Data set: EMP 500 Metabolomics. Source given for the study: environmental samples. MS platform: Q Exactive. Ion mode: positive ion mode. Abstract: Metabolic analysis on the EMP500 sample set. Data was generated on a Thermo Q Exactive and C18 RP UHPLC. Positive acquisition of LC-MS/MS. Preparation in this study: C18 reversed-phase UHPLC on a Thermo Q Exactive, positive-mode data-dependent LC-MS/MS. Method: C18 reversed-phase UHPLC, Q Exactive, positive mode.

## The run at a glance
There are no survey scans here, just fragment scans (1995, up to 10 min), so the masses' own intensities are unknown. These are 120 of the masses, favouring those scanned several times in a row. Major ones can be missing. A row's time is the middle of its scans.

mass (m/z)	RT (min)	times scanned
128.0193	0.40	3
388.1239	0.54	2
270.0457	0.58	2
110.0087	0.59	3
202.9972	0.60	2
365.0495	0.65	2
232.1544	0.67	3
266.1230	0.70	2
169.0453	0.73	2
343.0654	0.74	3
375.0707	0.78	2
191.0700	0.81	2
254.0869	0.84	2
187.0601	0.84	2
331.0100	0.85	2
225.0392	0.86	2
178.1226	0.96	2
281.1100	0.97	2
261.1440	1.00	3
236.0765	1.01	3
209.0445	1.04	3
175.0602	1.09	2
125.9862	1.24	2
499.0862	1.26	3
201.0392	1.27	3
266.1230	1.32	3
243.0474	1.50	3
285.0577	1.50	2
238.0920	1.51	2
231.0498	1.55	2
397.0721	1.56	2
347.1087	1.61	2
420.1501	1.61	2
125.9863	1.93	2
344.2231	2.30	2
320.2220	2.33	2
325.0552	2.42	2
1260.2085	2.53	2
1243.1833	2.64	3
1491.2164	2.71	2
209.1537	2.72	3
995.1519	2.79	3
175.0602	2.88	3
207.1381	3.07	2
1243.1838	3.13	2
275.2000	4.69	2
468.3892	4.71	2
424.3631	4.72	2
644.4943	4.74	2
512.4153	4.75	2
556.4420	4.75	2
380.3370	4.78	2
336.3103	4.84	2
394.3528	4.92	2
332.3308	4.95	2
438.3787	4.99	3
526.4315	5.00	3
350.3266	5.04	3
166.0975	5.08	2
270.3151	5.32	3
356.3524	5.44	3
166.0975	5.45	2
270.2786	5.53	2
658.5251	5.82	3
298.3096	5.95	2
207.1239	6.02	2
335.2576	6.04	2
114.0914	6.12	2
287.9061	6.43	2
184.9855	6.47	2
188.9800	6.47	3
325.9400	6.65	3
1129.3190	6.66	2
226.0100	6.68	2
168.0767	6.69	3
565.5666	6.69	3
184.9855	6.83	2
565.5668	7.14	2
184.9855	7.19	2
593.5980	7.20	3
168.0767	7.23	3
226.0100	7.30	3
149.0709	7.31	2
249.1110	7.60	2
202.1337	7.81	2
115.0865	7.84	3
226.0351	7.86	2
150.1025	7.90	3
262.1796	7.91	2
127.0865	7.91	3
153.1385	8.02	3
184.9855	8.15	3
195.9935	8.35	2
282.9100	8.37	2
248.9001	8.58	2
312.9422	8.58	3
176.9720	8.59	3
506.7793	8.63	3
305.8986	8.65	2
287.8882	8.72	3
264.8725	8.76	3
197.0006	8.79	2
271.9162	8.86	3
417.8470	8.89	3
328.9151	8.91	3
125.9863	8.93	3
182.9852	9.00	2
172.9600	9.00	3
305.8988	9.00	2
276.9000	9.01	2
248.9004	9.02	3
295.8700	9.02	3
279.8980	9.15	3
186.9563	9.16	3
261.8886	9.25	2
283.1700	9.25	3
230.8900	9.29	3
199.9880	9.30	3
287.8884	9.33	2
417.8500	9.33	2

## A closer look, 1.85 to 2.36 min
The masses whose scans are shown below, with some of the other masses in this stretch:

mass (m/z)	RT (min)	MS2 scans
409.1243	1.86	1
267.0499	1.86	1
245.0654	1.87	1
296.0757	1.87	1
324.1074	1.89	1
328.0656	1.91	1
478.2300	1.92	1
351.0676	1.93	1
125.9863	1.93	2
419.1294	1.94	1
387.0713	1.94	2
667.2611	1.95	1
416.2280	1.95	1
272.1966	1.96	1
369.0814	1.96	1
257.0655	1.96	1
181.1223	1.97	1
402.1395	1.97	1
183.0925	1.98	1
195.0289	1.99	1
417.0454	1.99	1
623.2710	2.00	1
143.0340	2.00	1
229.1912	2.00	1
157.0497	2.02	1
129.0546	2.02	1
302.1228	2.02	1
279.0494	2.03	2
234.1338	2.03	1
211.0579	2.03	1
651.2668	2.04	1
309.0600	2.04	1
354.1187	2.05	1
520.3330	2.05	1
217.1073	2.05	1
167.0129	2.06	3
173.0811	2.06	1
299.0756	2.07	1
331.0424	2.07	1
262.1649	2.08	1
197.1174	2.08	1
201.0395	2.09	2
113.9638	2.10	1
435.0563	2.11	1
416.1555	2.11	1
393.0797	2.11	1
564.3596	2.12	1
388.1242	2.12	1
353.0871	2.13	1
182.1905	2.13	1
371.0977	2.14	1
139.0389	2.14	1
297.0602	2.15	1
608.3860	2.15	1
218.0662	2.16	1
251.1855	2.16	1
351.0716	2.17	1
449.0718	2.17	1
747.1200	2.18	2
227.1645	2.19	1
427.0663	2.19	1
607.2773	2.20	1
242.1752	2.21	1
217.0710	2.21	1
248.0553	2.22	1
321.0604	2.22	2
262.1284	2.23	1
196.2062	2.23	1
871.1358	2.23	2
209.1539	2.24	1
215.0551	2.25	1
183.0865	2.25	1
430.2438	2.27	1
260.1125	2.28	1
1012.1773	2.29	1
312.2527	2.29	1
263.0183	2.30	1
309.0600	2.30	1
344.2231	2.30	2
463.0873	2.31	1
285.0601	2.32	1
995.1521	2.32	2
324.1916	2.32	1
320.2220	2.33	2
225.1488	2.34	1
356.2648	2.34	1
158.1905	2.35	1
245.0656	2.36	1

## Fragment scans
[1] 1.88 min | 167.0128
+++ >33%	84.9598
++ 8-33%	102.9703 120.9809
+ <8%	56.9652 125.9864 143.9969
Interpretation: Likely inorganic or metal-containing ion.

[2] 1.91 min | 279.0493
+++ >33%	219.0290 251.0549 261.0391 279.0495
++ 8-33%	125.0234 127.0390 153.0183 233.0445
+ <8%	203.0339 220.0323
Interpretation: The ion is C13H11O7+.
Fragment ions: 279.0495 C13H11O7+ (precursor); 261.0391 C13H9O6+; 251.0549 C12H11O6+; 233.0445 C12H9O5+; 219.0290 C11H7O5+; 203.0339 C11H7O4+; 153.0183 C7H5O4+; 127.0390 C6H7O3+; 125.0234 C6H5O3+

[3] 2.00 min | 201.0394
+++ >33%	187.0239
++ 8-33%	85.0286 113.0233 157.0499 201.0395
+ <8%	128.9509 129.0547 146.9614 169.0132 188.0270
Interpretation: The ion is C8H9O6+.
Fragment ions: 201.0395 C8H9O6+ (precursor); 187.0239 C7H7O6+; 169.0132 C7H5O5+; 157.0499 C7H9O4+; 113.0233 C5H5O3+; 85.0286 C4H5O2+

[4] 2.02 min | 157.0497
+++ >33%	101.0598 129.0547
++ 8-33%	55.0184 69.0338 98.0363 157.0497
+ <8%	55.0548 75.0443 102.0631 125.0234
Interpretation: The ion is C7H9O4+.
Fragment ions: 157.0497 C7H9O4+ (precursor); 129.0547 C6H9O3+; 125.0234 C6H5O3+; 101.0598 C5H9O2+; 69.0338 C4H5O+; 55.0184 C3H3O+

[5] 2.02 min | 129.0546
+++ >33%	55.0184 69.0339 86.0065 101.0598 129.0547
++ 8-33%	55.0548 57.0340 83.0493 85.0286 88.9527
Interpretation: The ion is C6H9O3+.
Fragment ions: 129.0547 C6H9O3+ (precursor); 101.0598 C5H9O2+; 85.0286 C4H5O2+; 83.0493 C5H7O+; 69.0339 C4H5O+; 57.0340 C3H5O+; 55.0548 C4H7+; 55.0184 C3H3O+

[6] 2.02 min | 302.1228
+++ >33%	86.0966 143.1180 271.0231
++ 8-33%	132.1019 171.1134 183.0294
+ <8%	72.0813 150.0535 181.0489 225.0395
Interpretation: Ion formula probably C11H21NNaO7+. Another ion of the same compound would help confirm this. Much of the strong signal is not assigned to this ion.

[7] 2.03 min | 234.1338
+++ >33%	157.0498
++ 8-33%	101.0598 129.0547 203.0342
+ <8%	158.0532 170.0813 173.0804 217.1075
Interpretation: Likely formula C10H16O5 ([M+NH4]+, ion C10H20NO5+).
Fragment ions: 217.1075 C10H17O5+; 170.0813 C8H12NO3+; 157.0498 C7H9O4+; 129.0547 C6H9O3+; 101.0598 C5H9O2+

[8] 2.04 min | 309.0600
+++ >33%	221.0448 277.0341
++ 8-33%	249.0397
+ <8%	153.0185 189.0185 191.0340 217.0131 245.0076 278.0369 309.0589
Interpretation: The ion is C14H13O8+.
Fragment ions: 309.0589 C14H13O8+ (precursor); 277.0341 C13H9O7+; 249.0397 C12H9O6+; 221.0448 C11H9O5+; 191.0340 C10H7O4+

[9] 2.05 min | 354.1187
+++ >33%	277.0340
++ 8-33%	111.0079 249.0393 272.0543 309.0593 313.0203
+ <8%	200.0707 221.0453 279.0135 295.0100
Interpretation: Small ions: 111.0079 C5H3O3+. Formula candidates: C16H20NO8+, score 0.45.

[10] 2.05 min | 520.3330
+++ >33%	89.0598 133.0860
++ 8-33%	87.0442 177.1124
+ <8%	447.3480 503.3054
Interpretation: C22H46O12, seen as [M+NH4]+. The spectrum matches undecaethylene glycol, OCCOCCOCCOCCOCCOCCOCCOCCOCCOCCOCCO (MSI level 2). Compound class: Organic oxygen compounds / Organooxygen compounds.
Fragment ions: 503.3054 C22H47O12+; 177.1124 C8H17O4+ from *CCOCCOCCOCCO; 133.0860 C6H13O3+ from *CCOCCOCCO; 89.0598 C4H9O2+ from *CCOCCO; 87.0442 C4H7O2+

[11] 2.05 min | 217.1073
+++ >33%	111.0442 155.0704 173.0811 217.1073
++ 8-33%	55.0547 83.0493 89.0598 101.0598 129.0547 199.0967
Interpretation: Elutes with scan 7, and together they fit one molecule, C10H16O5, as [M+NH4]+ there and [M+H]+ here. Tentatively Lactone G (AA-DEG), O=C1CCCCC(=O)OCCOCCO1 (C10H16O5, [M+H]+).
Fragment ions: 217.1073 C10H17O5+ (precursor); 199.0967 C10H15O4+; 173.0811 C8H13O4+; 155.0704 C8H11O3+; 129.0547 C6H9O3+; 111.0442 C6H7O2+; 101.0598 C5H9O2+; 89.0598 C4H9O2+; 83.0493 C5H7O+; 55.0547 C4H7+
Candidates for C10H16O5 [M+H]+, with the chance of each: Lactone G (AA-DEG), O=C1CCCCC(=O)OCCOCCO1 (0.63); none of these (0.37)

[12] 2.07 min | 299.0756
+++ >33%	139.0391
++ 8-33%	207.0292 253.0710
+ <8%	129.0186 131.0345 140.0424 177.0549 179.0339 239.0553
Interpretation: The ion is C13H15O8+.
Fragment ions: 253.0710 C12H13O6+; 239.0553 C11H11O6+; 207.0292 C10H7O5+; 179.0339 C9H7O4+; 139.0391 C7H7O3+

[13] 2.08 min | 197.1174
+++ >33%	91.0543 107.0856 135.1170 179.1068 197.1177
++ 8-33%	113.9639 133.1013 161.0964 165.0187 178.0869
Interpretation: C11H16O3, [M+H]+: Loliolide or an isomer (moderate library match). CC1(C)CC(O)CC2(C)OC(=O)C=C12.
Fragment ions: 197.1177 C11H17O3+ (precursor); 179.1068 C11H15O2+; 161.0964 C11H13O+; 135.1170 C10H15+; 133.1013 C10H13+; 107.0856 C8H11+; 91.0543 C7H7+

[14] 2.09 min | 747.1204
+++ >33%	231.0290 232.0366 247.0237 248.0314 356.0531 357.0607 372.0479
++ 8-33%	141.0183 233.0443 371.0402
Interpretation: Ion formula probably C36H27O18+.
Fragment ions: 372.0479 C18H12O9+•; 371.0402 C18H11O9+; 357.0607 C18H13O8+; 356.0531 C18H12O8+•; 248.0314 C12H8O6+•; 247.0237 C12H7O6+; 233.0443 C12H9O5+; 232.0366 C12H8O5+•; 231.0290 C12H7O5+; 141.0183 C6H5O4+

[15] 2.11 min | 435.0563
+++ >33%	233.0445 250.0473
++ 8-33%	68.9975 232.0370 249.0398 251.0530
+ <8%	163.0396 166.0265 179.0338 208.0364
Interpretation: Formula candidates: C19H15O12+, score 0.83. Under C19H15O12+: fragment formulas: 249.0398 C12H9O6+, 233.0445 C12H9O5+, 179.0338 C9H7O4+, 163.0396 C9H7O3+, 68.9975 C3HO2+.

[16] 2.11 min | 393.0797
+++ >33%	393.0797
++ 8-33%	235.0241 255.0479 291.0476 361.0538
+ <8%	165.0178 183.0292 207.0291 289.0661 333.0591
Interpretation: Likely formula C16H18O10 ([M+Na]+, ion C16H18NaO10+). Another ion of the same compound would help confirm this.
Fragment ions: 393.0797 C16H18NaO10+ (precursor); 361.0538 C15H14NaO9+; 333.0591 C14H14NaO8+; 291.0476 C12H12NaO7+; 255.0479 C9H12NaO7+; 235.0241 C11H7O6+; 207.0291 C10H7O5+; 183.0292 C8H7O5+; 165.0178 C8H5O4+

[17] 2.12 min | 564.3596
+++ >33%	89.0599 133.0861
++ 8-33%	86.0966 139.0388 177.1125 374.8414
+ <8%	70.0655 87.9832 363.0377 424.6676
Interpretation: dodecaethylene glycol, OCCOCCOCCOCCOCCOCCOCCOCCOCCOCCOCCOCCO; C24H50O13, [M+NH4]+. No standard was run.
Fragment ions: 177.1125 C8H17O4+ from *CCOCCOCCOCCO; 139.0388 C7H7O3+; 133.0861 C6H13O3+ from *CCOCCOCCO; 89.0599 C4H9O2+ from *CCOCCO
Candidates for C24H50O13 [M+NH4]+, with the chance of each: dodecaethylene glycol, OCCOCCOCCOCCOCCOCCOCCOCCOCCOCCOCCOCCO (0.91); none of these (0.09)

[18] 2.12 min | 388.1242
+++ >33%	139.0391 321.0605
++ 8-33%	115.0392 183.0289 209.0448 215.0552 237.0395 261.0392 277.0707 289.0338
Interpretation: Appears at about the same time as scan 16, and the two masses fit one molecule, C16H18O10, as [M+Na]+ there and [M+NH4]+ here. The ion is then C16H22NO10+.
Fragment ions: 321.0605 C15H13O8+; 289.0338 C14H9O7+; 277.0707 C14H13O6+; 261.0392 C13H9O6+; 237.0395 C11H9O6+; 215.0552 C9H11O6+; 209.0448 C10H9O5+; 183.0289 C8H7O5+; 139.0391 C7H7O3+; 115.0392 C5H7O3+
Candidates for C16H18O10 [M+NH4]+, with the chance of each: COC(=O)C1=C(O)C(C(=O)OC)C2C(C(=O)OC)=C(O)C(C(=O)OC)C12 (0.22); none of these (0.78)

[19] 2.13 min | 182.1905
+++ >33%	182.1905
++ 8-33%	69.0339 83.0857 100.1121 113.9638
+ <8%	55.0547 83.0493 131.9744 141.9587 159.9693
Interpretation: Ion formula probably C12H24N+.

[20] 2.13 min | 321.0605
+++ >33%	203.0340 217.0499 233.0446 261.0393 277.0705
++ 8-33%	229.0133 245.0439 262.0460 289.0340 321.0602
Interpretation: Ion formula probably C15H13O8+.
Fragment ions: 321.0602 C15H13O8+ (precursor); 289.0340 C14H9O7+; 277.0705 C14H13O6+; 262.0460 C13H10O6+•; 261.0393 C13H9O6+; 245.0439 C13H9O5+; 233.0446 C12H9O5+; 217.0499 C12H9O4+; 203.0340 C11H7O4+

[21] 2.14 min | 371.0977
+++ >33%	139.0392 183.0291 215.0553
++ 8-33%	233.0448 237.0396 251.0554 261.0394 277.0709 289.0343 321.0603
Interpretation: Elutes with scan 16, and together they fit one molecule, C16H18O10, as [M+Na]+ there and [M+H]+ here. The ion is then C16H19O10+.
Fragment ions: 321.0603 C15H13O8+; 289.0343 C14H9O7+; 277.0709 C14H13O6+; 261.0394 C13H9O6+; 251.0554 C12H11O6+; 237.0396 C11H9O6+; 233.0448 C12H9O5+; 215.0553 C9H11O6+; 183.0291 C8H7O5+; 139.0392 C7H7O3+
Candidates for C16H18O10 [M+H]+, with the chance of each: COC(=O)C1=C(O)C(C(=O)OC)C2C(C(=O)OC)=C(O)C(C(=O)OC)C12 (0.13); none of these (0.87)

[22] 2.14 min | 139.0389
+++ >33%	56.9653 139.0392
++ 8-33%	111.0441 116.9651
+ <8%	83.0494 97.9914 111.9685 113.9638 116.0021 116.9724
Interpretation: Ion formula probably C7H7O3+.

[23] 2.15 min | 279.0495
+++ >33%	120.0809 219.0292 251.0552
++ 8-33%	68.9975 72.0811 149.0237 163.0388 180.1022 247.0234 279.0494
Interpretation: Precursor loses CO to 251.0552, CH4O to 247.0234, C2H4O2 to 219.0292. Small ions: 72.0811 C4H10N+.

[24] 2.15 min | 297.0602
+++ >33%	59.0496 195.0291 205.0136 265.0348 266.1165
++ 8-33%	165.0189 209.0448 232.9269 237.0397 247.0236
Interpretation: Likely formula C13H12O8 ([M+H]+, ion C13H13O8+).
Fragment ions: 265.0348 C12H9O7+; 247.0236 C12H7O6+; 237.0397 C11H9O6+; 209.0448 C10H9O5+; 195.0291 C9H7O5+; 165.0189 C8H5O4+; 59.0496 C3H7O+

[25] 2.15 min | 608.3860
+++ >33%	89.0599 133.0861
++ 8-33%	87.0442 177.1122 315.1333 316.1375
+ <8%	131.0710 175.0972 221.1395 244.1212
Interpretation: The ion is C26H58NO14+. Class: Organooxygen compounds.
Fragment ions: 315.1333 C14H21NO7+•; 177.1122 C8H17O4+; 133.0861 C6H13O3+; 89.0599 C4H9O2+; 87.0442 C4H7O2+

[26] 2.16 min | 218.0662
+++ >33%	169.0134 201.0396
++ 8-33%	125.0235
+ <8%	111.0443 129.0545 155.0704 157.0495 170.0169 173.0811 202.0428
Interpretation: Likely formula C8H8O6 ([M+NH4]+, ion C8H12NO6+).
Fragment ions: 201.0396 C8H9O6+; 169.0134 C7H5O5+; 157.0495 C7H9O4+; 125.0235 C6H5O3+

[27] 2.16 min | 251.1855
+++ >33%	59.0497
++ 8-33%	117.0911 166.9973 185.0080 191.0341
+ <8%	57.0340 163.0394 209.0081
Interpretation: Tentatively Tetrapropylene glycol, CC(O)COC(C)COC(C)COC(C)CO (C12H26O5, [M+H]+). Class: Organooxygen compounds.
Fragment ions: 117.0911 C6H13O2+; 59.0497 C3H7O+; 57.0340 C3H5O+
Candidates for C12H26O5 [M+H]+, with the chance of each: Tetrapropylene glycol, CC(O)COC(C)COC(C)COC(C)CO (0.50); CC(O)COCC(C)OC(C)COCC(C)O (0.07); 1-[2-[2-(2-hydroxypropoxy)propoxy]propoxy]propan-2-ol, CC(O)COCC(C)OCC(C)OCC(C)O (0.06); 3-[3-[3-(3-hydroxypropoxy)propoxy]propoxy]propan-1-ol, OCCCOCCCOCCCOCCCO (0.04); none of these (0.33)

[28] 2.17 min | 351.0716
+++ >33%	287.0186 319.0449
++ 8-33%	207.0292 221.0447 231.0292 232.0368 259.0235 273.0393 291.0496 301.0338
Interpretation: Likely formula C16H14O9 ([M+H]+, ion C16H15O9+).
Fragment ions: 319.0449 C15H11O8+; 301.0338 C15H9O7+; 291.0496 C14H11O7+; 273.0393 C14H9O6+; 259.0235 C13H7O6+; 232.0368 C12H8O5+•; 231.0292 C12H7O5+; 221.0447 C11H9O5+; 207.0292 C10H7O5+

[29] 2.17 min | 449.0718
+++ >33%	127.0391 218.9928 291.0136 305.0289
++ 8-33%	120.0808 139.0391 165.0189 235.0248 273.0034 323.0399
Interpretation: Small ions: 120.0808 C8H10N+.

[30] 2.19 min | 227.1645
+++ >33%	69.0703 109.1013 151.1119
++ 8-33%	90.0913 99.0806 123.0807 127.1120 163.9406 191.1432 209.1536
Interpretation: The ion is C13H23O3+.
Fragment ions: 209.1536 C13H21O2+; 191.1432 C13H19O+; 151.1119 C10H15O+; 127.1120 C8H15O+; 123.0807 C8H11O+; 109.1013 C8H13+; 99.0806 C6H11O+; 69.0703 C5H9+

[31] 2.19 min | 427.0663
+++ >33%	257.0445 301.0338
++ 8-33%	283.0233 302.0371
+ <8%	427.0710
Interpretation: Likely 4,5,7-triacetyloxy-9,10-dioxoanthracene-2-carboxylic acid, CC(=O)Oc1cc(OC(C)=O)c2c(c1)C(=O)c1cc(C(=O)O)cc(OC(C)=O)c1C2=O (C21H14O10, [M+H]+). Class: Anthracenes.
Fragment ions: 427.0710 C21H15O10+ (precursor); 301.0338 C15H9O7+; 257.0445 C14H9O5+
Candidates for C21H14O10 [M+H]+, with the chance of each: 4,5,7-triacetyloxy-9,10-dioxoanthracene-2-carboxylic acid, CC(=O)Oc1cc(OC(C)=O)c2c(c1)C(=O)c1cc(C(=O)O)cc(OC(C)=O)c1C2=O (0.72); none of these (0.28)

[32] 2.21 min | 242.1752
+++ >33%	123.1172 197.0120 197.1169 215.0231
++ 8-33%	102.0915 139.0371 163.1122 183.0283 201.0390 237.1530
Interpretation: Ion formula probably C13H24NO3+. This scan alone may not settle the call.

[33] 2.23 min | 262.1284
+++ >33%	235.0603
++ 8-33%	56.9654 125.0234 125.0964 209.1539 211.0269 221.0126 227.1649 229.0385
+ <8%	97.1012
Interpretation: Small ions: 125.0964 C8H13O+, 97.1012 C7H13+.

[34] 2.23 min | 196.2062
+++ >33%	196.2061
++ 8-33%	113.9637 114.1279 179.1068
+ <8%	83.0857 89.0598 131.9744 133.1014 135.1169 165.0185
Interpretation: Likely N,N-Dicyclohexylmethylamine, CN(C1CCCCC1)C1CCCCC1 (C13H25N, [M+H]+).

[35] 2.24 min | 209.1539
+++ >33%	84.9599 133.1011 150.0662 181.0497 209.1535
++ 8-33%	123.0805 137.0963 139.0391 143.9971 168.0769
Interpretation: Ion formula probably C13H21O2+.

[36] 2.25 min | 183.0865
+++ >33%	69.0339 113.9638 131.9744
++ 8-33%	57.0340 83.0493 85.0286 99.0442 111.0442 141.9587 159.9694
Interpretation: The ion is C6H15O6+.

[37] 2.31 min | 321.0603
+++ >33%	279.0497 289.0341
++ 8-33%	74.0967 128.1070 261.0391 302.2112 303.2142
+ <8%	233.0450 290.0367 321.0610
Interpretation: Likely formula C15H12O8 ([M+H]+, ion C15H13O8+).
Fragment ions: 321.0610 C15H13O8+ (precursor); 289.0341 C14H9O7+; 279.0497 C13H11O7+; 261.0391 C13H9O6+; 233.0450 C12H9O5+

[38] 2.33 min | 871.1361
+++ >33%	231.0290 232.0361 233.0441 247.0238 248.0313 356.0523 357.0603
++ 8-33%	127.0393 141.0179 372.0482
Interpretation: [M+H]+ of C42H30O21; a weak lead is Oc1cc(O)cc(Oc2c(O)cc(O)cc2Oc2c(O)cc(Oc3c(O)cc(O)cc3Oc3c(O)cc(Oc4c(O)cc(O)c(-c5c(O)cc(O)cc5O)c4O)cc3O)cc2O)c1 or something close to it.
Fragment ions: 372.0482 C18H12O9+•; 357.0603 C18H13O8+; 356.0523 C18H12O8+•; 248.0313 C12H8O6+•; 247.0238 C12H7O6+; 233.0441 C12H9O5+; 232.0361 C12H8O5+•; 231.0290 C12H7O5+; 141.0179 C6H5O4+; 127.0393 C6H7O3+

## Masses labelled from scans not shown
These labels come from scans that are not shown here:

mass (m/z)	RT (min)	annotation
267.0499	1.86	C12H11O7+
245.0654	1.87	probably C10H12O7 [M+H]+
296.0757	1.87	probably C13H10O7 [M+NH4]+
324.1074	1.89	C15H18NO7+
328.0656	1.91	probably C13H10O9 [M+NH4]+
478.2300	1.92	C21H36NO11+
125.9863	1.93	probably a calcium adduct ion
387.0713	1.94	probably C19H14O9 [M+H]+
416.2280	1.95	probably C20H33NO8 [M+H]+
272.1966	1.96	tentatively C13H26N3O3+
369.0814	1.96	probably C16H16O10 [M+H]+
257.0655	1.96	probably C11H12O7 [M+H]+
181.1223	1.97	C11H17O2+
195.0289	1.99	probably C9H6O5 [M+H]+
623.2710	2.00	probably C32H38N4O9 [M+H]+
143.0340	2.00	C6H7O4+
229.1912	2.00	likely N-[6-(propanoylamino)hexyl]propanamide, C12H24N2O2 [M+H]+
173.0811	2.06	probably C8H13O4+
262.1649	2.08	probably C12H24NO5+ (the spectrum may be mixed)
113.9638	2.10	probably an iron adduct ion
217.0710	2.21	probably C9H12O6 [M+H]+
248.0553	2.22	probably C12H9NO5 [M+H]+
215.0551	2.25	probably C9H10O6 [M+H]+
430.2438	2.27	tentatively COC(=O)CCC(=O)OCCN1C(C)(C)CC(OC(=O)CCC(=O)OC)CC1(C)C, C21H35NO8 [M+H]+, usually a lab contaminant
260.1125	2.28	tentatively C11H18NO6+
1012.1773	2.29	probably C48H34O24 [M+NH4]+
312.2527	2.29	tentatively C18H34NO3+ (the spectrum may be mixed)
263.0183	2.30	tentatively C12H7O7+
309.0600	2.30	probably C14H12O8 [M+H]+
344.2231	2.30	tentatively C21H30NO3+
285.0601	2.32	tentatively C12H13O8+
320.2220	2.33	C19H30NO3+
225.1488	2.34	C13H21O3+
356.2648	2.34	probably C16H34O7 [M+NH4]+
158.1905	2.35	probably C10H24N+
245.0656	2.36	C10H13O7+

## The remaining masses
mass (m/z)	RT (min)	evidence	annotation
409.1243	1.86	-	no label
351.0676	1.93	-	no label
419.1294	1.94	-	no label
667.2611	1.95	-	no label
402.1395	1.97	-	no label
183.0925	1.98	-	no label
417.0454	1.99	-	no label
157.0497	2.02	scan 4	C7H9O4+
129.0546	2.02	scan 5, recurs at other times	C6H9O3+ (perhaps background, or a peak's tail)
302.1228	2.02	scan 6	tentatively C11H21NNaO7+ (the spectrum may be mixed)
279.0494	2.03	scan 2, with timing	C13H11O7+, though it may just be [M+Na]+ of the molecule that gives 257.0655 (C11H12O7)
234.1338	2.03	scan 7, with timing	probably [M+NH4]+ of the molecule that gives 217.1073 (tentatively Lactone G (AA-DEG)), usually a lab contaminant
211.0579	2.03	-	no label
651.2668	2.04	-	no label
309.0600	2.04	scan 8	C14H13O8+
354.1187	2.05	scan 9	no label
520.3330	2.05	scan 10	putatively undecaethylene glycol, C22H46O12 [M+NH4]+, usually a lab contaminant
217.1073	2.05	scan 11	tentatively Lactone G (AA-DEG), C10H16O5 [M+H]+, usually a lab contaminant
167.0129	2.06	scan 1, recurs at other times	probably an inorganic or metal-containing ion (perhaps background, or a peak's tail)
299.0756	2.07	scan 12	C13H15O8+
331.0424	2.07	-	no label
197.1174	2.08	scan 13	tentatively Loliolide or an isomer, C11H16O3 [M+H]+
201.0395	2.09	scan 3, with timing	probably [M+H]+ of the molecule that gives 218.0662 (C8H8O6)
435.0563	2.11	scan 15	no label
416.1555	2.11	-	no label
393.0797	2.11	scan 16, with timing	probably [M+Na]+ of the molecule that gives 371.0977 (C16H18O10)
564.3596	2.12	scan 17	dodecaethylene glycol, C24H50O13 [M+NH4]+, usually a lab contaminant
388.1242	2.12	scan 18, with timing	probably [M+NH4]+ of the molecule that gives 371.0977 (C16H18O10)
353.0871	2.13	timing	probably [M+H-H2O]+ of the molecule that gives 371.0977 (C16H18O10)
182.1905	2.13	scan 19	tentatively C12H24N+
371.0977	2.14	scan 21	probably C16H18O10 [M+H]+
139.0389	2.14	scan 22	tentatively C7H7O3+
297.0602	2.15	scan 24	probably C13H12O8 [M+H]+
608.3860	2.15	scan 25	C26H58NO14+
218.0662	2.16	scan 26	probably C8H8O6 [M+NH4]+
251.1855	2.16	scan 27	tentatively Tetrapropylene glycol, C12H26O5 [M+H]+, usually a lab contaminant
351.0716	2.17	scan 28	probably C16H14O9 [M+H]+
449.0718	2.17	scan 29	no label
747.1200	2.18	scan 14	tentatively C36H27O18+
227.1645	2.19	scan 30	C13H23O3+
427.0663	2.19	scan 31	likely 4,5,7-triacetyloxy-9,10-dioxoanthracene-2-carboxylic acid, C21H14O10 [M+H]+
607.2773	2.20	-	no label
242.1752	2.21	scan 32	tentatively C13H24NO3+
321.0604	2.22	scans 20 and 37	probably C15H12O8 [M+H]+
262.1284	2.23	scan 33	no label
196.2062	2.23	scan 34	likely N,N-Dicyclohexylmethylamine, C13H25N [M+H]+, usually a lab contaminant
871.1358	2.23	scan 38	tentatively Oc1cc(O)cc(Oc2c(O)cc(O)cc2Oc2c(O)cc(Oc3c(O)cc(O)cc3Oc3c(O)cc(Oc4c(O)cc(O)c(-c5c(O)cc(O)cc5O)c4O)cc3O)cc2O)c1 or an isomer, C42H30O21 [M+H]+
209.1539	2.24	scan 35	tentatively C13H21O2+
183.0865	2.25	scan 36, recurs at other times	probably C6H15O6+ (perhaps background, or a peak's tail)
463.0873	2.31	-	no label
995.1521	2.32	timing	probably [M+H]+ of the molecule that gives 1012.1773 (C48H34O24)
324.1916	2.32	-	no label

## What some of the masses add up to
- At 2.05 min, 2 masses probably come from one molecule, tentatively Lactone G (AA-DEG) (C10H16O5), usually a lab contaminant: 217.1073 [M+H]+ and 234.1338 [M+NH4]+.
- At 2.14 min, 4 masses probably come from one molecule, C16H18O10: 371.0977 [M+H]+, 393.0797 [M+Na]+, 388.1242 [M+NH4]+ and 353.0871 [M+H-H2O]+.
- At 2.16 min, 2 masses probably come from one molecule, C8H8O6: 218.0662 [M+NH4]+ and 201.0395 [M+H]+.
- At 2.29 min, 2 masses probably come from one molecule, C48H34O24: 1012.1773 [M+NH4]+ and 995.1521 [M+H]+.